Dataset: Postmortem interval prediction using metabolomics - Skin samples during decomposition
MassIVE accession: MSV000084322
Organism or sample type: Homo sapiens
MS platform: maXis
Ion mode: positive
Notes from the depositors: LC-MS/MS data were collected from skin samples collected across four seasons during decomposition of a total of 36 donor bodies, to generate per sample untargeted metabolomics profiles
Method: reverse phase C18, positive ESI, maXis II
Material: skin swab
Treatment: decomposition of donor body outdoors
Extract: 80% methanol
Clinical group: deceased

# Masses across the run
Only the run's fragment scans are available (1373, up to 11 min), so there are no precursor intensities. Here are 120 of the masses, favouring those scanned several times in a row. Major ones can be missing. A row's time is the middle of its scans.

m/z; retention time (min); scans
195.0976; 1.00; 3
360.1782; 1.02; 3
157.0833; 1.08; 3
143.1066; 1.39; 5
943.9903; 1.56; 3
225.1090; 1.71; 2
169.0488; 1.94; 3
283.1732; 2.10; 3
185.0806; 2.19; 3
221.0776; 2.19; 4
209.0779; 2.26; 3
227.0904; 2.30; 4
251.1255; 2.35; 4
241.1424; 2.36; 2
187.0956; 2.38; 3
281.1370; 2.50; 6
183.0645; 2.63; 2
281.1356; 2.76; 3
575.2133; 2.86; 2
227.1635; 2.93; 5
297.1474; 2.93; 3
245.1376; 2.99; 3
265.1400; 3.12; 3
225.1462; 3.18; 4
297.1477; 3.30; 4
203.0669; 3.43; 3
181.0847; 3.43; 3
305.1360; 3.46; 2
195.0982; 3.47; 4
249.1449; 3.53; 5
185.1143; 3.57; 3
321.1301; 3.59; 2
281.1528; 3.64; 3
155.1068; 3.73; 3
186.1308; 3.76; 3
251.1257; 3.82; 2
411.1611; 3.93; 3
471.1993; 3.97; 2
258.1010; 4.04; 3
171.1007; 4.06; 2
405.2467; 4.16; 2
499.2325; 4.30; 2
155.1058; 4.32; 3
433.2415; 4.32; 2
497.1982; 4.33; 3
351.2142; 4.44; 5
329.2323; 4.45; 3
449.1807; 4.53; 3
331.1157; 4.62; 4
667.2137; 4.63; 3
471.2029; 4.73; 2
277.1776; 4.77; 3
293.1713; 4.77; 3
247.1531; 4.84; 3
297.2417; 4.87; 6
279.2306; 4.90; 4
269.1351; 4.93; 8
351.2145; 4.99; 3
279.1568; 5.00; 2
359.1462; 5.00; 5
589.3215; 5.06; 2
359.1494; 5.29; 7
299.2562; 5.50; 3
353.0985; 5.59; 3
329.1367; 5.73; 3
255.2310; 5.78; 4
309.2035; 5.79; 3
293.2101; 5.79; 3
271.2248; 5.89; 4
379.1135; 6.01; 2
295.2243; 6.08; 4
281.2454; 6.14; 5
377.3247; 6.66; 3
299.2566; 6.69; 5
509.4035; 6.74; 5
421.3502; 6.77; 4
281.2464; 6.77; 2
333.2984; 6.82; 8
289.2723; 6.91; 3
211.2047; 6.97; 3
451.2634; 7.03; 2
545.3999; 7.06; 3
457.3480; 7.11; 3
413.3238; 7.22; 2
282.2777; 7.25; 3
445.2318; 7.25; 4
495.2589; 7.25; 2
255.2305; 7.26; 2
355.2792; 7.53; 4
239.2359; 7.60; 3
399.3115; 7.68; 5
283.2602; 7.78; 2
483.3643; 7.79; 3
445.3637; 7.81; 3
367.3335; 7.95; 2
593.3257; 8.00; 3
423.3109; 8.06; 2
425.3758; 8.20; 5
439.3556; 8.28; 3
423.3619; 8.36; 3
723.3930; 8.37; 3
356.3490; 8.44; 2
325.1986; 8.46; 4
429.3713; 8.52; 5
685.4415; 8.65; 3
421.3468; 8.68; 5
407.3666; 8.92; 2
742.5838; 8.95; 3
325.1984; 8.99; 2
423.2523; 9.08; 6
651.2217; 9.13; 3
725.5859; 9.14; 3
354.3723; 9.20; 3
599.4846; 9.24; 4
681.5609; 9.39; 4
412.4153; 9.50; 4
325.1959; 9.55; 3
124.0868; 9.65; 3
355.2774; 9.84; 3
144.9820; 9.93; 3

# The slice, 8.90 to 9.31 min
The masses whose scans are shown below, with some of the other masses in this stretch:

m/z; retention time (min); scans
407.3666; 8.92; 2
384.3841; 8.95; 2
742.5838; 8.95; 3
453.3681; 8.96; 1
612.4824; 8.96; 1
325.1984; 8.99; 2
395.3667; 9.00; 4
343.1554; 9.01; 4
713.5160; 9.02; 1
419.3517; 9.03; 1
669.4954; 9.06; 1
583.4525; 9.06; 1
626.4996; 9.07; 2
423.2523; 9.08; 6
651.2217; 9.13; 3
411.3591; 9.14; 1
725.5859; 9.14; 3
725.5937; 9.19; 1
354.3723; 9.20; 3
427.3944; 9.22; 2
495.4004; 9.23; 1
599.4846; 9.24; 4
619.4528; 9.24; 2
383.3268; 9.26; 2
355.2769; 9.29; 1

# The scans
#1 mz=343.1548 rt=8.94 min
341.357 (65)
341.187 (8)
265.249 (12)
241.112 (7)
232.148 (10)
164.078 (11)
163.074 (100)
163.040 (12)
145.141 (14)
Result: Tentatively Di(propylene glycol) dibenzoate, CC(COCC(C)OC(=O)c1ccccc1)OC(=O)c1ccccc1 (C20H22O5, [M+H]+).
Structure candidates for C20H22O5 [M+H]+, most likely first:
- Di(propylene glycol) dibenzoate, CC(COCC(C)OC(=O)c1ccccc1)OC(=O)c1ccccc1, p=0.69
- not listed, p=0.31
Peak assignments:
- 163.040 C9H7O3+ (C11H16O2 lost)
- 163.074 C10H11O2+ (C10H12O3 lost)

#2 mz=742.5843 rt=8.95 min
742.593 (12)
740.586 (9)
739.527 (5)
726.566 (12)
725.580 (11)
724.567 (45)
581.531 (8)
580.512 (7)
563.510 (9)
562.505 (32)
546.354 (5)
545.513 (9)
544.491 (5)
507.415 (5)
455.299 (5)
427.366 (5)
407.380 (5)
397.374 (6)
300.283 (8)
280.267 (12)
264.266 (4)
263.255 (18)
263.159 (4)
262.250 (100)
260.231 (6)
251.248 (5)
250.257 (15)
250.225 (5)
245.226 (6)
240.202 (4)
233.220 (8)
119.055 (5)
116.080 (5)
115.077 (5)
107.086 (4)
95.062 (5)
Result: Likely the lipid HexCer 36:2;O3 (C42H79NO9, [M+H]+).
Peak assignments:
- 107.086 C8H11+
- 115.077 C6H11O2+
- 245.226 C18H29+
- 262.250 C18H32N+
- 264.266 C18H34N+
- 455.299 C25H43O7+
- 544.491 C32H66NO5+ (C10H14O4 lost)
- 562.505 C32H68NO6+ (C10H12O3 lost)
- 580.512 C39H66NO2+
- 581.531 C40H69O2+
- 724.567 C42H78NO8+ (H2O lost)

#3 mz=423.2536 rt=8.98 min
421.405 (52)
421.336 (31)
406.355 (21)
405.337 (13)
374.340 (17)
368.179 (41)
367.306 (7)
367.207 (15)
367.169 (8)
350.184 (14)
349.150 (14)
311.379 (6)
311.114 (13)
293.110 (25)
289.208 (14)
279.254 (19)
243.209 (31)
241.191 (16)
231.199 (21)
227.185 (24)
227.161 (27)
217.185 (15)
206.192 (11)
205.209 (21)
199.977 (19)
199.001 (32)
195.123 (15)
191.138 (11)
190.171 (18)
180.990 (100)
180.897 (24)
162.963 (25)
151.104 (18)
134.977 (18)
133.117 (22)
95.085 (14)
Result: Tentative composition C20H40O7P+. A better scan would help confirm this. Some main peaks are unassigned, so the spectrum may be mixed.

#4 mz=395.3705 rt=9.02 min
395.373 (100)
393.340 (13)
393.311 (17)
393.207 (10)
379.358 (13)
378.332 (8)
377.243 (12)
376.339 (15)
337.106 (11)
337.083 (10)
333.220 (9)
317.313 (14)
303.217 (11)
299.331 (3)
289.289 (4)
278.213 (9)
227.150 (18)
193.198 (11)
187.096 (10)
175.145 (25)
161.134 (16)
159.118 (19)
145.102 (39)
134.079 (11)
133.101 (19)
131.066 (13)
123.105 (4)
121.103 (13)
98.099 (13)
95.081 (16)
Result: By mass alone: 145.102 C11H13+, 121.103 C9H13+.

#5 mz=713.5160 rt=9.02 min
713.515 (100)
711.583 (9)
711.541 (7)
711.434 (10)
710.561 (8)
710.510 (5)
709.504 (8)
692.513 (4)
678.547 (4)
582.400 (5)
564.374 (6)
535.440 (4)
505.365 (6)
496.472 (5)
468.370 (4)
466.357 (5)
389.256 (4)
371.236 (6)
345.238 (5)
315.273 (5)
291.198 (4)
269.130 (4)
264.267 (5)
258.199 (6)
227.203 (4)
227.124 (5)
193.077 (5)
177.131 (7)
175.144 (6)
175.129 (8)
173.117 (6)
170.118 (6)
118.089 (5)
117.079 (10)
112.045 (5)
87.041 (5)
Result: Tentative composition C38H74NaO10+. Another ion of the same compound would help confirm this.

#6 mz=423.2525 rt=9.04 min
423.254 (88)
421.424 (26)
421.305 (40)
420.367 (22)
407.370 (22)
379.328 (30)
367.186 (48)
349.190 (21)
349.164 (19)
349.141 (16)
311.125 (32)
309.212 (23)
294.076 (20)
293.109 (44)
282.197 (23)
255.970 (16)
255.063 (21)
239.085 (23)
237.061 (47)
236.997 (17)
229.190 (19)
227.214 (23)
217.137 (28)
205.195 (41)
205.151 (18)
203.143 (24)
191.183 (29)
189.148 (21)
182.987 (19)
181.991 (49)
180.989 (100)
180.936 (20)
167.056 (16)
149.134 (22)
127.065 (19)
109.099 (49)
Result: Tentative composition C20H40O7P+. A better scan would help confirm this.

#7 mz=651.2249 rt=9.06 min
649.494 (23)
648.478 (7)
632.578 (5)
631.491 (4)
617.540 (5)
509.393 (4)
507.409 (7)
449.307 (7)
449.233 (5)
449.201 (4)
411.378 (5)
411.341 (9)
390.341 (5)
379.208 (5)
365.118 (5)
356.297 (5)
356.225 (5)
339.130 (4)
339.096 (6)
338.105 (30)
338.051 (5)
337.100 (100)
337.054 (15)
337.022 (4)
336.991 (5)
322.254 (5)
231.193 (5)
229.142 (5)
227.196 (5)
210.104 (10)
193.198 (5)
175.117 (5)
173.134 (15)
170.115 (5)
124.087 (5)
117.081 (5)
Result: Tentative composition C36H36NaO10+. A better scan would help confirm this.
Peak assignments:
- 173.134 C13H17+
- 337.022 C14H9O10+
- 339.096 C21H16NaO3+

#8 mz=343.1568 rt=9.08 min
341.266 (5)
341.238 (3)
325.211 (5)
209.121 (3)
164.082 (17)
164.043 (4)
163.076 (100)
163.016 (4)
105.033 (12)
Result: Tentatively Di(propylene glycol) dibenzoate, CC(COCC(C)OC(=O)c1ccccc1)OC(=O)c1ccccc1 (C20H22O5, [M+H]+).
Structure candidates for C20H22O5 [M+H]+, most likely first:
- Di(propylene glycol) dibenzoate, CC(COCC(C)OC(=O)c1ccccc1)OC(=O)c1ccccc1, p=0.60
- 2-(2-benzoyloxypropoxy)propyl benzoate, CC(COC(=O)c1ccccc1)OCC(C)OC(=O)c1ccccc1, p=0.11
- 3-(3-benzoyloxypropoxy)propyl benzoate, O=C(OCCCOCCCOC(=O)c1ccccc1)c1ccccc1, p=0.10
- 2-(1-benzoyloxypropan-2-yloxy)propyl benzoate, CC(COC(=O)c1ccccc1)OC(C)COC(=O)c1ccccc1, p=0.09
- not listed, p=0.10
Peak assignments:
- 105.033 C7H5O+
- 163.076 C10H11O2+ (C10H12O3 lost)

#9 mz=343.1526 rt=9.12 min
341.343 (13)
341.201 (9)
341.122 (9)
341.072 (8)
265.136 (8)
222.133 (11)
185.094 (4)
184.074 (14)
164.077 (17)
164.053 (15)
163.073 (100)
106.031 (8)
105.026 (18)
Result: Tentative composition C20H23O5+. Some main peaks are unassigned, so the spectrum may be mixed.

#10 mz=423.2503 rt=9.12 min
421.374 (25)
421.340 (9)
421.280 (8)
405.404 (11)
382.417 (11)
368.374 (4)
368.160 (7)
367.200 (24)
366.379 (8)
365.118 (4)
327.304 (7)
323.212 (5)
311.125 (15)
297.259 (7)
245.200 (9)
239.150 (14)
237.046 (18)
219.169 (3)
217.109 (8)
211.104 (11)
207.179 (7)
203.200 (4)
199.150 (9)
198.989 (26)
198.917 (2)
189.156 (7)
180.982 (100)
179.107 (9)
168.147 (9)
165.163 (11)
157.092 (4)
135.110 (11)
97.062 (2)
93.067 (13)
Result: Tentative composition C20H40O7P+. A better scan would help confirm this.

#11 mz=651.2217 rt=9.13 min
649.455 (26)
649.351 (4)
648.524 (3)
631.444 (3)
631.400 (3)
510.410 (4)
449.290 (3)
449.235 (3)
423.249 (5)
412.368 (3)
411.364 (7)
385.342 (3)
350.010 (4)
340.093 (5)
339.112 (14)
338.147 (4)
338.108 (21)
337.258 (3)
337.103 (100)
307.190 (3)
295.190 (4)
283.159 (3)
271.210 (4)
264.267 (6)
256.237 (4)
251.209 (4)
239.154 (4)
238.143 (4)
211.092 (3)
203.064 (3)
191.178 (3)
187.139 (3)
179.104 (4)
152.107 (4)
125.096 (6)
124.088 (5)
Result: The ion is C36H36NaO10+. A better scan would help confirm this.
Peak assignments:
- 125.096 C8H13O+
- 179.104 C9H16NaO2+

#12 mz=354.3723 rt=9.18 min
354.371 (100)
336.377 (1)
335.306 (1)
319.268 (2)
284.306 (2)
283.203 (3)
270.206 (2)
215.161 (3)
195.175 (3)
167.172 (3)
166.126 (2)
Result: Tentative composition C23H48NO+. A better scan would help confirm this.

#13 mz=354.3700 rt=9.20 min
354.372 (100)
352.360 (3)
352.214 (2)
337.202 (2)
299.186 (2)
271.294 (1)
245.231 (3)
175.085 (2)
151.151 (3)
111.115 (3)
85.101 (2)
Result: Tentative composition C23H48NO+. A better scan would help confirm this.

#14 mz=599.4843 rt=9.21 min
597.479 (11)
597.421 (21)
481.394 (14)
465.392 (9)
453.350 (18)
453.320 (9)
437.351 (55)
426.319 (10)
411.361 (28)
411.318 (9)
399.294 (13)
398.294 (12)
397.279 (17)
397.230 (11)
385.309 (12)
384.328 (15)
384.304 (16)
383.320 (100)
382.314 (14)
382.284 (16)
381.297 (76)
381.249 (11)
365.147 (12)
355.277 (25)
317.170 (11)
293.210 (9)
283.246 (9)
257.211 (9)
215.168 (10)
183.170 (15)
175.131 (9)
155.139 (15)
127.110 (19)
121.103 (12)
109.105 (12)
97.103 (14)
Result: By mass alone: 121.103 C9H13+, 97.103 C7H13+.

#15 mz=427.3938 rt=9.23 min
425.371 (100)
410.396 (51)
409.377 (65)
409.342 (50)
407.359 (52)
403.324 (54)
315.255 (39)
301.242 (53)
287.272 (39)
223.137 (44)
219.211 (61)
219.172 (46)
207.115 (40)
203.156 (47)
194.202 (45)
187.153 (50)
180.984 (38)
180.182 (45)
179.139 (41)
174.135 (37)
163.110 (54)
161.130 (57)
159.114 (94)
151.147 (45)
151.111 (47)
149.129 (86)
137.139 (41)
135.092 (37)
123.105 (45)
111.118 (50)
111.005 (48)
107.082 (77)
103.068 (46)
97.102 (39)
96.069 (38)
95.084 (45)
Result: Tentative composition C30H51O+. A better scan would help confirm this. Some main peaks are unassigned, so the spectrum may be mixed.

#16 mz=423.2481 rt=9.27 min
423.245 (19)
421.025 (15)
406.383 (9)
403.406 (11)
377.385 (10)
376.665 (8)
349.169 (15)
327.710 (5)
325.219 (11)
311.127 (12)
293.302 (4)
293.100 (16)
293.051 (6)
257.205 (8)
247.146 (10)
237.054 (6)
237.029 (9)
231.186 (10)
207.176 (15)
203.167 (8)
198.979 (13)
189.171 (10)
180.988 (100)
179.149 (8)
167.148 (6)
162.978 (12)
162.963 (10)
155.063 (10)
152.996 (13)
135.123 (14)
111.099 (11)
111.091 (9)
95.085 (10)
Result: Tentative composition C20H40O7P+.
Structure candidates for C20H39O7P [M+H]+, most likely first:
- dibutyl 2-dibutoxyphosphorylbutanedioate, CCCCOC(=O)CC(C(=O)OCCCC)P(=O)(OCCCC)OCCCC, p=0.38
- not listed, p=0.62
Peak assignments:
- 95.085 C7H11+
- 152.996 C3H6O5P+
- 162.978 C4H4O5P+
- 180.988 C4H6O6P+
- 207.176 C14H23O+
- 237.054 C8H14O6P+ (C12H26O lost)
- 247.146 C12H24O3P+ (C8H16O4 lost)
- 311.127 C12H24O7P+ (C8H16 lost)

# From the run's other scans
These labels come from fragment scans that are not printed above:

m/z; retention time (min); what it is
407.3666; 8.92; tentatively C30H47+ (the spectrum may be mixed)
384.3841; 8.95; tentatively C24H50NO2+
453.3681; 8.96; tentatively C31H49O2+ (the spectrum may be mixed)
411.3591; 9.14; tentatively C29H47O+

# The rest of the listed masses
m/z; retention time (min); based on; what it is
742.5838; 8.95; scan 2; likely HexCer 36:2;O3, C42H79NO9 [M+H]+
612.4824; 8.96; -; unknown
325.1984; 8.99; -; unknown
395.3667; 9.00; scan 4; unknown
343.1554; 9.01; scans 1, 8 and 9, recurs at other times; tentatively Di(propylene glycol) dibenzoate, C20H22O5 [M+H]+, usually a lab contaminant (perhaps background, or a peak's tail)
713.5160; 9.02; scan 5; tentatively C38H74NaO10+
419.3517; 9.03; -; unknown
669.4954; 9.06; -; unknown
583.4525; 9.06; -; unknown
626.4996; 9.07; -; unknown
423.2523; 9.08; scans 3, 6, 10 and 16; tentatively C20H40O7P+ (the spectrum may be mixed)
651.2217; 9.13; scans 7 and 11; tentatively C36H36NaO10+
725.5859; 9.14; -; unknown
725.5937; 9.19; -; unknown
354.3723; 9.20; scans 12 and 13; tentatively C23H48NO+
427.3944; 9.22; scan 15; tentatively C30H51O+ (the spectrum may be mixed)
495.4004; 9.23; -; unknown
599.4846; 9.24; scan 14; unknown
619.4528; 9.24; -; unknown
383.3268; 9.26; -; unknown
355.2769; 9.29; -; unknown